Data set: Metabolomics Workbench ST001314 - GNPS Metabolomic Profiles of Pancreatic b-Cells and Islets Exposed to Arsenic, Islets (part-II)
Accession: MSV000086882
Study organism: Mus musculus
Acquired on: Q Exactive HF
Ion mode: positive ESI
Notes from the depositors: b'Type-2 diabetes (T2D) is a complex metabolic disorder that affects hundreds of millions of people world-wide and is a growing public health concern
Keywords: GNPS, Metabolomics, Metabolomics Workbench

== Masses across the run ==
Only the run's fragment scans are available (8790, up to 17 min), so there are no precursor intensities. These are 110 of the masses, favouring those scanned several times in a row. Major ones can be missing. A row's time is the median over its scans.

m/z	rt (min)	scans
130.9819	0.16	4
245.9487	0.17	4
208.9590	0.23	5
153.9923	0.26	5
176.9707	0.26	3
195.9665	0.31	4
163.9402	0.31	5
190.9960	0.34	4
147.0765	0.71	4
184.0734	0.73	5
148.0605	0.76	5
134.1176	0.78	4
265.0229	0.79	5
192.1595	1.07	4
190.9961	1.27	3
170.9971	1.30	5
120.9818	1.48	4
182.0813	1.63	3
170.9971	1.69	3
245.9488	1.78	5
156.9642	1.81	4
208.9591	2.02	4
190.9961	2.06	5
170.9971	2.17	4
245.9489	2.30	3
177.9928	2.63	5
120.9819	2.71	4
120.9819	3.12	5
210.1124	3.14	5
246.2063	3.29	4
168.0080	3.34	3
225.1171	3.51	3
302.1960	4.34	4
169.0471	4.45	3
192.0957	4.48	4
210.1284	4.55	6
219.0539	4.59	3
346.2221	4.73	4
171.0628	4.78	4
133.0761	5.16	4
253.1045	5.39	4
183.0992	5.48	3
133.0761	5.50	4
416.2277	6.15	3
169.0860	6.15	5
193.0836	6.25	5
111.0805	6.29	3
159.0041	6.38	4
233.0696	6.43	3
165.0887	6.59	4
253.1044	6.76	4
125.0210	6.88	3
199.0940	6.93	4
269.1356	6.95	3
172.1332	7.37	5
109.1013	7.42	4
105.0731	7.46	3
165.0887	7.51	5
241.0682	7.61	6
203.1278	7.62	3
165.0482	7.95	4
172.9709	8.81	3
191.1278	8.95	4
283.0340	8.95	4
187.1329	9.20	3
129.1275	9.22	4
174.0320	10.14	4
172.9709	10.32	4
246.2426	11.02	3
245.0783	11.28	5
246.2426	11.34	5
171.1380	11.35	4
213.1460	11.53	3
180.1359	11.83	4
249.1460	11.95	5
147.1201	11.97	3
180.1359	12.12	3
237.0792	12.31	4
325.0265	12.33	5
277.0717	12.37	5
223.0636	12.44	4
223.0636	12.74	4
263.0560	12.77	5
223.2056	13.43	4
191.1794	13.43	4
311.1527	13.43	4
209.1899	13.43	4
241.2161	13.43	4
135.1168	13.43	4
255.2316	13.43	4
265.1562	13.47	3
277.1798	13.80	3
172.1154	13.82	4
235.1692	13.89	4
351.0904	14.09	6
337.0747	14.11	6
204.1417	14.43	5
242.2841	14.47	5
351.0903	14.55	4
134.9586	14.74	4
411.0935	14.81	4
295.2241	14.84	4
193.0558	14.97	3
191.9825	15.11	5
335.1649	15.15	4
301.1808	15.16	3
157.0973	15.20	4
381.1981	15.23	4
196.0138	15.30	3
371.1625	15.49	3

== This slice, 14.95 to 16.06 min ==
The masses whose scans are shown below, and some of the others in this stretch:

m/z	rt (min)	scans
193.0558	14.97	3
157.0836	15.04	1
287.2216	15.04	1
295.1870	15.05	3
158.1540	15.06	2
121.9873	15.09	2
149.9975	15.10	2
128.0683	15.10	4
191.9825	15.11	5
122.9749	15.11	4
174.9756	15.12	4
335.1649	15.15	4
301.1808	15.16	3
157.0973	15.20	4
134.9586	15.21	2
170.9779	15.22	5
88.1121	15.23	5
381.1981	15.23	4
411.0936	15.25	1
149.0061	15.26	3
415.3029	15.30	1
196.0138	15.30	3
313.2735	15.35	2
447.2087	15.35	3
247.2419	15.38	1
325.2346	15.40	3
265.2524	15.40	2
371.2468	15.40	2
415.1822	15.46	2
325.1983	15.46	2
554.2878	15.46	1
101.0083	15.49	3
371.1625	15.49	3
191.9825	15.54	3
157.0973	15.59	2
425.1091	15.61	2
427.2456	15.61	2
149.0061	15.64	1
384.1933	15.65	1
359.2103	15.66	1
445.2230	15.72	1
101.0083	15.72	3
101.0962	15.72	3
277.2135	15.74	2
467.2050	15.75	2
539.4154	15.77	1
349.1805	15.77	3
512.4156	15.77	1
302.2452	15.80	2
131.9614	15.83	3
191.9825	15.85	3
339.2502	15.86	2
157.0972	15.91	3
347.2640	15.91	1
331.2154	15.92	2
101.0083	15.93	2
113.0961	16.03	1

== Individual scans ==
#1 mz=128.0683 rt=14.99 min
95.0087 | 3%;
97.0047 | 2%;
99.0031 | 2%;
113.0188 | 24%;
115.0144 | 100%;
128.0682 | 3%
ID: Composition C4H11NNaO2+; not identified further. Another ion of the same compound would help confirm this. Much of the strong signal is not assigned to this ion.

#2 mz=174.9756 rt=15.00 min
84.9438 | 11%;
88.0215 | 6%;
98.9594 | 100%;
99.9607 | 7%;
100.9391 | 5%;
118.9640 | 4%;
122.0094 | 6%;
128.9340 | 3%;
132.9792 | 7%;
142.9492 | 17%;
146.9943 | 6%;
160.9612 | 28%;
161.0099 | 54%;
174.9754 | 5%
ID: Likely inorganic or metal-containing ion. (p = 0.80)

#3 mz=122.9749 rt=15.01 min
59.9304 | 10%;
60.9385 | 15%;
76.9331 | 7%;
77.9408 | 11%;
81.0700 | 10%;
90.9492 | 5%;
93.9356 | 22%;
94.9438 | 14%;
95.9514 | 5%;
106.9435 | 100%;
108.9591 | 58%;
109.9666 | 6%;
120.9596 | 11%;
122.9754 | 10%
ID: Likely inorganic or metal-containing ion. (p = 0.80)

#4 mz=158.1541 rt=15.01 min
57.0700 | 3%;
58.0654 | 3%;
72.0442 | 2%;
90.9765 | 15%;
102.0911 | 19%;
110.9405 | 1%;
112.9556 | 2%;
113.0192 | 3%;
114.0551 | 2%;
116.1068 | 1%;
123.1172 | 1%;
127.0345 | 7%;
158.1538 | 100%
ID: Ion formula probably C9H20NO+.

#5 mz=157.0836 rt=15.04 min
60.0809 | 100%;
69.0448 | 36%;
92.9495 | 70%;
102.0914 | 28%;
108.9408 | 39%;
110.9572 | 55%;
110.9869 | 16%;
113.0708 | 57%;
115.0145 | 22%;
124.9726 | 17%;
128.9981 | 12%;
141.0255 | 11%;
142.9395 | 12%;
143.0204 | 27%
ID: No formula scored well. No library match.

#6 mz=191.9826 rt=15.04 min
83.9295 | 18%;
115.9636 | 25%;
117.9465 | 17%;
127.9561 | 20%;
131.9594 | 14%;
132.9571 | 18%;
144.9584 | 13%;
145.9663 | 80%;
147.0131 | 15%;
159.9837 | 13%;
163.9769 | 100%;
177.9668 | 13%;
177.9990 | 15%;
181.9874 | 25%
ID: Likely inorganic or metal-containing ion. (p = 0.80)

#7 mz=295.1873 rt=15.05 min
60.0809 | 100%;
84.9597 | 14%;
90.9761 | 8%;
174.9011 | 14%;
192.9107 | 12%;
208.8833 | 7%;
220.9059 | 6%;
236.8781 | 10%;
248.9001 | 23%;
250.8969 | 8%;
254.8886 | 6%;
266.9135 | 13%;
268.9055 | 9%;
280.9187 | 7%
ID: Ion formula probably C12H27N2O6+. This spectrum alone may not be enough to confirm it. (p = 0.62).
Chance of each structure for C12H23NO6 [M+NH4]+:
CCC(C)OC1OC(CO)C(O)C(O)C1NC(C)=O 5%
CCCCOC1OC(CO)C(O)C(O)C1NC(C)=O 5%
tert-Butyl 2-acetamido-2-deoxy-b-glucopyranoside, CC(=O)NC1C(OC(C)(C)C)OC(CO)C(O)C1O 5%
none of these 85%
Assigned peaks:
60.0809 C3H10N+

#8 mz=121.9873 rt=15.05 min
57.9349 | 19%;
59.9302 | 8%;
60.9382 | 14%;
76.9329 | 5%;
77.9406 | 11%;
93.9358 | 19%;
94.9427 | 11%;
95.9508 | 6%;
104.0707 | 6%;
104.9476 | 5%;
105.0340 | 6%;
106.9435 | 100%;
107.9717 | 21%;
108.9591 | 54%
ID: Likely inorganic or metal-containing ion. (p = 0.80)

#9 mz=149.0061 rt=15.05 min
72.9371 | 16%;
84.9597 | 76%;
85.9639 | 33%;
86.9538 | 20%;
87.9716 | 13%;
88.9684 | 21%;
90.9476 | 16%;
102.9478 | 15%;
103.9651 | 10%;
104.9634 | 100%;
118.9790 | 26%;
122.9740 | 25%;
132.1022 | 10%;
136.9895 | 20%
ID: Likely inorganic or metal-containing ion. (p = 0.80)

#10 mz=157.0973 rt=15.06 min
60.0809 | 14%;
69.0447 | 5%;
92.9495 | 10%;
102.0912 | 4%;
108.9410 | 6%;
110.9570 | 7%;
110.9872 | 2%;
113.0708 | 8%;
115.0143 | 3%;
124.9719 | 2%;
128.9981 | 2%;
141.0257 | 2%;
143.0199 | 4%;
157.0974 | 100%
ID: Ion formula probably C7H13N2O2+.

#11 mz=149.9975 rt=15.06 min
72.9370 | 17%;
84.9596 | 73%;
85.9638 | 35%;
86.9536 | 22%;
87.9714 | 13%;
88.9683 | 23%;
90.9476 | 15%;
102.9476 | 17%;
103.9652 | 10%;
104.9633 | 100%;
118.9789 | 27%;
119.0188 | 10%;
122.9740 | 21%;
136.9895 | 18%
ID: Likely inorganic or metal-containing ion. (p = 0.80)

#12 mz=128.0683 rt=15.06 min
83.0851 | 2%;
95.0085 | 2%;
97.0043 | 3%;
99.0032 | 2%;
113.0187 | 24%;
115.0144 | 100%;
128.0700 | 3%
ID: Composition C4H11NNaO2+; not identified further. Another ion of the same compound would help confirm this. Much of the strong signal is not assigned to this ion.

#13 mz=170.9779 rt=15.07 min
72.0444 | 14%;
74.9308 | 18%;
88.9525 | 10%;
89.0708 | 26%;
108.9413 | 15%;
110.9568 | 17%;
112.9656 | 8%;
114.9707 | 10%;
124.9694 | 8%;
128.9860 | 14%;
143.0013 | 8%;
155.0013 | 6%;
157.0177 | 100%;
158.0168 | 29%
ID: Losses from the precursor: C2H4O2 to 110.9568. No formula scored well. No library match.

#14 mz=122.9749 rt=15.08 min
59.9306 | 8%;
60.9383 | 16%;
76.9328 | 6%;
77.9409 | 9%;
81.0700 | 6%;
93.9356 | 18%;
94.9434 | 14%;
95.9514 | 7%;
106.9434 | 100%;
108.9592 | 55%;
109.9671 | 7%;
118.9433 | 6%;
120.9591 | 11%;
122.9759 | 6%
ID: Likely inorganic or metal-containing ion. (p = 0.80)

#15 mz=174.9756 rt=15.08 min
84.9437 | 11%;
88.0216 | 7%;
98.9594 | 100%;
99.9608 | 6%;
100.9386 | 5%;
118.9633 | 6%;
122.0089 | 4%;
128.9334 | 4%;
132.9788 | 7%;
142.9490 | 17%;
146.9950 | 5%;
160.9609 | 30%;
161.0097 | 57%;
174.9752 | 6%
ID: Likely inorganic or metal-containing ion. (p = 0.80)

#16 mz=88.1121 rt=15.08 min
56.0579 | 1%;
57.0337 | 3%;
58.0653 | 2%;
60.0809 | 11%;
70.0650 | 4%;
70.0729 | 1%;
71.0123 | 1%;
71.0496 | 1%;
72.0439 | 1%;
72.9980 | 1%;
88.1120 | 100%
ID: C5H14N+; most likely C5H13N as [M+H]+. No structure assigned. (p = 0.89). Class: Organonitrogen compounds.
Chance of each structure for C5H13N [M+H]+:
N-ethylpropan-1-amine, CCCNCC 19%
N,N-Diethylmethylamine, CCN(C)CC 10%
N-ethylpropan-2-amine, CCNC(C)C 4%
Isoamylamine, CC(C)CCN 4%
Pentylamine, CCCCCN 4%
none of these 59%
Assigned peaks:
58.0653 C3H8N+ loss of C2H6
60.0809 C3H10N+ loss of C2H4
88.1120 precursor

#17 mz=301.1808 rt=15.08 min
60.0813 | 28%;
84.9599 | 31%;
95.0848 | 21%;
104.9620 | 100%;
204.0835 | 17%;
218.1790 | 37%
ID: C14H30NaO3S+; most likely C14H30O3S as [M+Na]+. No structure assigned. A better scan would help confirm this. (p = 0.86).
Assigned peaks:
95.0848 C7H11+
104.9620 H2NaO3S+

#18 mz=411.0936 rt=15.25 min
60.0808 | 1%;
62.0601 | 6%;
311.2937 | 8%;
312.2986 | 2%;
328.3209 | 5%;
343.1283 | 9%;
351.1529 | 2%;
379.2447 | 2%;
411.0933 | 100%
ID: No formula scored well. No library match.

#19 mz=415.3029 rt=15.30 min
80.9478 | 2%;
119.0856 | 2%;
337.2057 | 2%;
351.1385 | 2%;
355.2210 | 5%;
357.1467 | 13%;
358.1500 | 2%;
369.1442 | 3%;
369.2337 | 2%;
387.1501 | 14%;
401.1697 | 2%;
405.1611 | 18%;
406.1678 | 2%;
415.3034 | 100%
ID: No formula scored well. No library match.

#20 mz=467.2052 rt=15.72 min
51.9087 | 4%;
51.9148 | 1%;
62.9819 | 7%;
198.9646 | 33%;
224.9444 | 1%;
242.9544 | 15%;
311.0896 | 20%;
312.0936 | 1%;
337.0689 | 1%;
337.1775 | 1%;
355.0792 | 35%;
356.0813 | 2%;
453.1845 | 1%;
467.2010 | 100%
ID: Candidate ion formulas, none certain: C21H32N4O6P+ 0.10. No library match.

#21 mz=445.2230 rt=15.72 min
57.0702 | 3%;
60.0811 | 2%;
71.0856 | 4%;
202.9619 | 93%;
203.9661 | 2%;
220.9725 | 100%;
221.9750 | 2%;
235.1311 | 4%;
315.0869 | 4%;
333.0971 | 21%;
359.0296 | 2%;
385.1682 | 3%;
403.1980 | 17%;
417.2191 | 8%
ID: Likely Docusate, CCCCC(CC)COC(=O)CC(C(=O)OCC(CC)CCCC)S(=O)(=O)O (C20H38O7S, [M+Na]+). (p = 0.88).
Chance of each structure for C20H38O7S [M+Na]+:
Docusate, CCCCC(CC)COC(=O)CC(C(=O)OCC(CC)CCCC)S(=O)(=O)O 88%
none of these 12%
Assigned peaks:
202.9619 C4H4NaO6S+
220.9725 C4H6NaO7S+
315.0869 C12H20NaO6S+
333.0971 C12H22NaO7S+

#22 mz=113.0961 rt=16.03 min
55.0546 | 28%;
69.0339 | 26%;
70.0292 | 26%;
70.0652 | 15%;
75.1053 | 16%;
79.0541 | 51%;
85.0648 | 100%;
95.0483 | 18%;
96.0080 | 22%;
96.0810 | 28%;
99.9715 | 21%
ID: Losses from the precursor: C2H4 to 85.0648. No formula scored well. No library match.

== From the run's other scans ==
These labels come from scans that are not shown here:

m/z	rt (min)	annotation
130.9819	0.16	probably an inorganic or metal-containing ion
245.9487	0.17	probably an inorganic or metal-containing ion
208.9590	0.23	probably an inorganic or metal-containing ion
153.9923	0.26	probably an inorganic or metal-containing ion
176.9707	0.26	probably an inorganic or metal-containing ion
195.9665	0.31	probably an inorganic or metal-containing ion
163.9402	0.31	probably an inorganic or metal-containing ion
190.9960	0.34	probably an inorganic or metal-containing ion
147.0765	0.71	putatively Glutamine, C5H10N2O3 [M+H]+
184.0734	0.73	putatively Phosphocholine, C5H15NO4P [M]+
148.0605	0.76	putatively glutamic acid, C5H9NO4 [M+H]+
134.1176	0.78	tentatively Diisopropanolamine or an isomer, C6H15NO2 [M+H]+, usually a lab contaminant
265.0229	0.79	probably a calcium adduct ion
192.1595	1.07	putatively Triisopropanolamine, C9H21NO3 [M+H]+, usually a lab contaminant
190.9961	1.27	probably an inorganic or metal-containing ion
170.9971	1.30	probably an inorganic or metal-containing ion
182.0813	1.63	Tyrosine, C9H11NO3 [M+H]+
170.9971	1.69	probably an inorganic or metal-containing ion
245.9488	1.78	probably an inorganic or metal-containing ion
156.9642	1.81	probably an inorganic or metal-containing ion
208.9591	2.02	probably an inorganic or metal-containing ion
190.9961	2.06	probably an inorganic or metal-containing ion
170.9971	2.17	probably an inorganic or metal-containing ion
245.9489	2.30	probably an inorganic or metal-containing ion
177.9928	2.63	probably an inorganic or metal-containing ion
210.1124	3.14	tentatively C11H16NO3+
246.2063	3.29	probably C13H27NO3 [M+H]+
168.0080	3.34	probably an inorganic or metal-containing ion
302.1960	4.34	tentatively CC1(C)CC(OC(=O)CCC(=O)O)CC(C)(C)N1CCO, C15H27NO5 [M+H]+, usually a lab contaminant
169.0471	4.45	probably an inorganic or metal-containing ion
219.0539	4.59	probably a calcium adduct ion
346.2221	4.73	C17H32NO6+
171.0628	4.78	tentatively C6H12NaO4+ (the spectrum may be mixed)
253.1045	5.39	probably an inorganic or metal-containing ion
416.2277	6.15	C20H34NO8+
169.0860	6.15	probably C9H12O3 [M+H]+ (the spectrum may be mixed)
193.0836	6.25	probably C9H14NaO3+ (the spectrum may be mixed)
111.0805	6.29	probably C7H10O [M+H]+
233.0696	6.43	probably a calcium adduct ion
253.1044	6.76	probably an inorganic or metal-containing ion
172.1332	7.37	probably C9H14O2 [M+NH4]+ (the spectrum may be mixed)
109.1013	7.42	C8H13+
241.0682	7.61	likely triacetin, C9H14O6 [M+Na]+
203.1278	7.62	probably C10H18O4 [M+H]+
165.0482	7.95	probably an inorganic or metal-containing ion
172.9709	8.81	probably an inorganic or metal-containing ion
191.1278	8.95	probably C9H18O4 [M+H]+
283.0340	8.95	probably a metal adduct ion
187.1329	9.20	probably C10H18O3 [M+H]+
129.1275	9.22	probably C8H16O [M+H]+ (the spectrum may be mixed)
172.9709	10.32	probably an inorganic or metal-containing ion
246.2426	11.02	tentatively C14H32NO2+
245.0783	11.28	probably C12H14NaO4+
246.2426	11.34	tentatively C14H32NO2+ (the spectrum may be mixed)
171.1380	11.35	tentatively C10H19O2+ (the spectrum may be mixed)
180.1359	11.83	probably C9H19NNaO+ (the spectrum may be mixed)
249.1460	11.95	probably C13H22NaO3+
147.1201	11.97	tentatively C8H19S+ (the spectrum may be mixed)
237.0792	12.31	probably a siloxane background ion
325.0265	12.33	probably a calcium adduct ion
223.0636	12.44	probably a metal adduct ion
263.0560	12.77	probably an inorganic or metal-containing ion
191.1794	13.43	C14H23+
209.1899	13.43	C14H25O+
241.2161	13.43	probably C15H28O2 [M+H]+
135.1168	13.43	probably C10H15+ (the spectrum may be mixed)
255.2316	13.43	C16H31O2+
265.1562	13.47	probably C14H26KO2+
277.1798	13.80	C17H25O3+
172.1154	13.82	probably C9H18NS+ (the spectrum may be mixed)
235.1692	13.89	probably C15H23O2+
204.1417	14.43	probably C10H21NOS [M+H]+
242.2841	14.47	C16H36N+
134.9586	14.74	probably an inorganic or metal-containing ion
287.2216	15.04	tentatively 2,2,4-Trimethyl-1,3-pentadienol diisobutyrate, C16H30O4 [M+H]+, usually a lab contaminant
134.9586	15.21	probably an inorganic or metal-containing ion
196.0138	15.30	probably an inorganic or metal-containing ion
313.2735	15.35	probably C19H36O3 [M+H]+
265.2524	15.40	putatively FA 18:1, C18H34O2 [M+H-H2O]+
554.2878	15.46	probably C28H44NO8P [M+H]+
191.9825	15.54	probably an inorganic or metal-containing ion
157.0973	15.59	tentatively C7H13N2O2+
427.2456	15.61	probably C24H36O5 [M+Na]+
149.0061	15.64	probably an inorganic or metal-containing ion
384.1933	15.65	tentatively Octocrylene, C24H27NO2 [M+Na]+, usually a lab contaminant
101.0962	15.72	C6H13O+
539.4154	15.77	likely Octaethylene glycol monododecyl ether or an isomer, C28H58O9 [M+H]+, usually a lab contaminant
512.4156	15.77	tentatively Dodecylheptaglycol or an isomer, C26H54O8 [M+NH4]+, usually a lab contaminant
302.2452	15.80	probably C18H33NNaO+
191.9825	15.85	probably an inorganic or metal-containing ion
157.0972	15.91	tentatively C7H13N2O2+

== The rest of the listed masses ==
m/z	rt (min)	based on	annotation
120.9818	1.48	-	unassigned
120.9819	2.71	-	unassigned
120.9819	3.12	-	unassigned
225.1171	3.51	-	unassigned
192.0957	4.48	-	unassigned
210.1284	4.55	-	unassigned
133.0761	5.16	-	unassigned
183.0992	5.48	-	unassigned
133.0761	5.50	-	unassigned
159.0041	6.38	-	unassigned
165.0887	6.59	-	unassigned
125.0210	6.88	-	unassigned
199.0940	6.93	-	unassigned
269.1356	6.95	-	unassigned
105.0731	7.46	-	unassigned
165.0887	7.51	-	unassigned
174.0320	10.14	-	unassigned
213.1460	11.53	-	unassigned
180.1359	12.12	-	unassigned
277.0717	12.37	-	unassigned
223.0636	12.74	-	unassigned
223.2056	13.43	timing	probably [M+H-H2O]+ of the molecule that gives 241.2161 (C15H28O2)
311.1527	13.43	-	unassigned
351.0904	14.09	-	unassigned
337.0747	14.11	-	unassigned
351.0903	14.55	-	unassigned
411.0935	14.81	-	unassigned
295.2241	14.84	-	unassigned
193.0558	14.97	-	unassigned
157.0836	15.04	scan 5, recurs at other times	unassigned (perhaps background, or a peak's tail)
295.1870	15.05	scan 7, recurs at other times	tentatively C12H27N2O6+ (perhaps background, or a peak's tail)
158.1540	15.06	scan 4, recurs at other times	tentatively C9H20NO+ (perhaps background, or a peak's tail)
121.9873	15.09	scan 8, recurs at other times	probably an inorganic or metal-containing ion (perhaps background, or a peak's tail)
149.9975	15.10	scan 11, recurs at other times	probably an inorganic or metal-containing ion (perhaps background, or a peak's tail)
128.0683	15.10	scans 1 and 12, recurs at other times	probably C4H11NNaO2+ (the spectrum may be mixed) (perhaps background, or a peak's tail)
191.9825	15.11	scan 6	probably an inorganic or metal-containing ion
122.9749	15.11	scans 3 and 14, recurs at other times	probably an inorganic or metal-containing ion (perhaps background, or a peak's tail)
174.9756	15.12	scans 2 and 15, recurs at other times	probably an inorganic or metal-containing ion (perhaps background, or a peak's tail)
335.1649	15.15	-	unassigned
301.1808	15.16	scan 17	probably C14H30O3S [M+Na]+
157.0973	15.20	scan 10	tentatively C7H13N2O2+
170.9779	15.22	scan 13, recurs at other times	unassigned (perhaps background, or a peak's tail)
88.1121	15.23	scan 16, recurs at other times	probably C5H13N [M+H]+ (perhaps background, or a peak's tail)
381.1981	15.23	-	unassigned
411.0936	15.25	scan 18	unassigned
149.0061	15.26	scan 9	probably an inorganic or metal-containing ion
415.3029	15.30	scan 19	unassigned
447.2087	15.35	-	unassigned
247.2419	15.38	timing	probably [M+H-2H2O]+ of the molecule that gives 265.2524 (putatively FA 18:1)
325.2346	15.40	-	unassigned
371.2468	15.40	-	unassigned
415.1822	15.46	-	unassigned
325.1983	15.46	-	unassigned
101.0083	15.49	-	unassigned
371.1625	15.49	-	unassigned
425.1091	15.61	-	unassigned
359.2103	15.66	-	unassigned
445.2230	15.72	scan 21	likely Docusate, C20H38O7S [M+Na]+, usually a lab contaminant
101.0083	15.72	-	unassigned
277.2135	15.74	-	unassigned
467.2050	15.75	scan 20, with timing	probably [M+2Na-H]+ of the molecule that gives 445.2230 (likely Docusate), usually a lab contaminant
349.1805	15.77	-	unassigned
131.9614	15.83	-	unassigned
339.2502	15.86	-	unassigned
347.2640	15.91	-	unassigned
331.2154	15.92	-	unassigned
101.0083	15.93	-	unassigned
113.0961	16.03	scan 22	unassigned

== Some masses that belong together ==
- At 13.43 min, 2 masses probably come from one molecule, C15H28O2: 241.2161 [M+H]+ and 223.2056 [M+H-H2O]+.
- At 15.40 min, 2 masses probably come from one molecule, putatively FA 18:1 (C18H34O2): 265.2524 [M+H-H2O]+ and 247.2419 [M+H-2H2O]+.
- At 15.72 min, 2 masses probably come from one molecule, likely Docusate (C20H38O7S), usually a lab contaminant: 445.2230 [M+Na]+ and 467.2050 [M+2Na-H]+.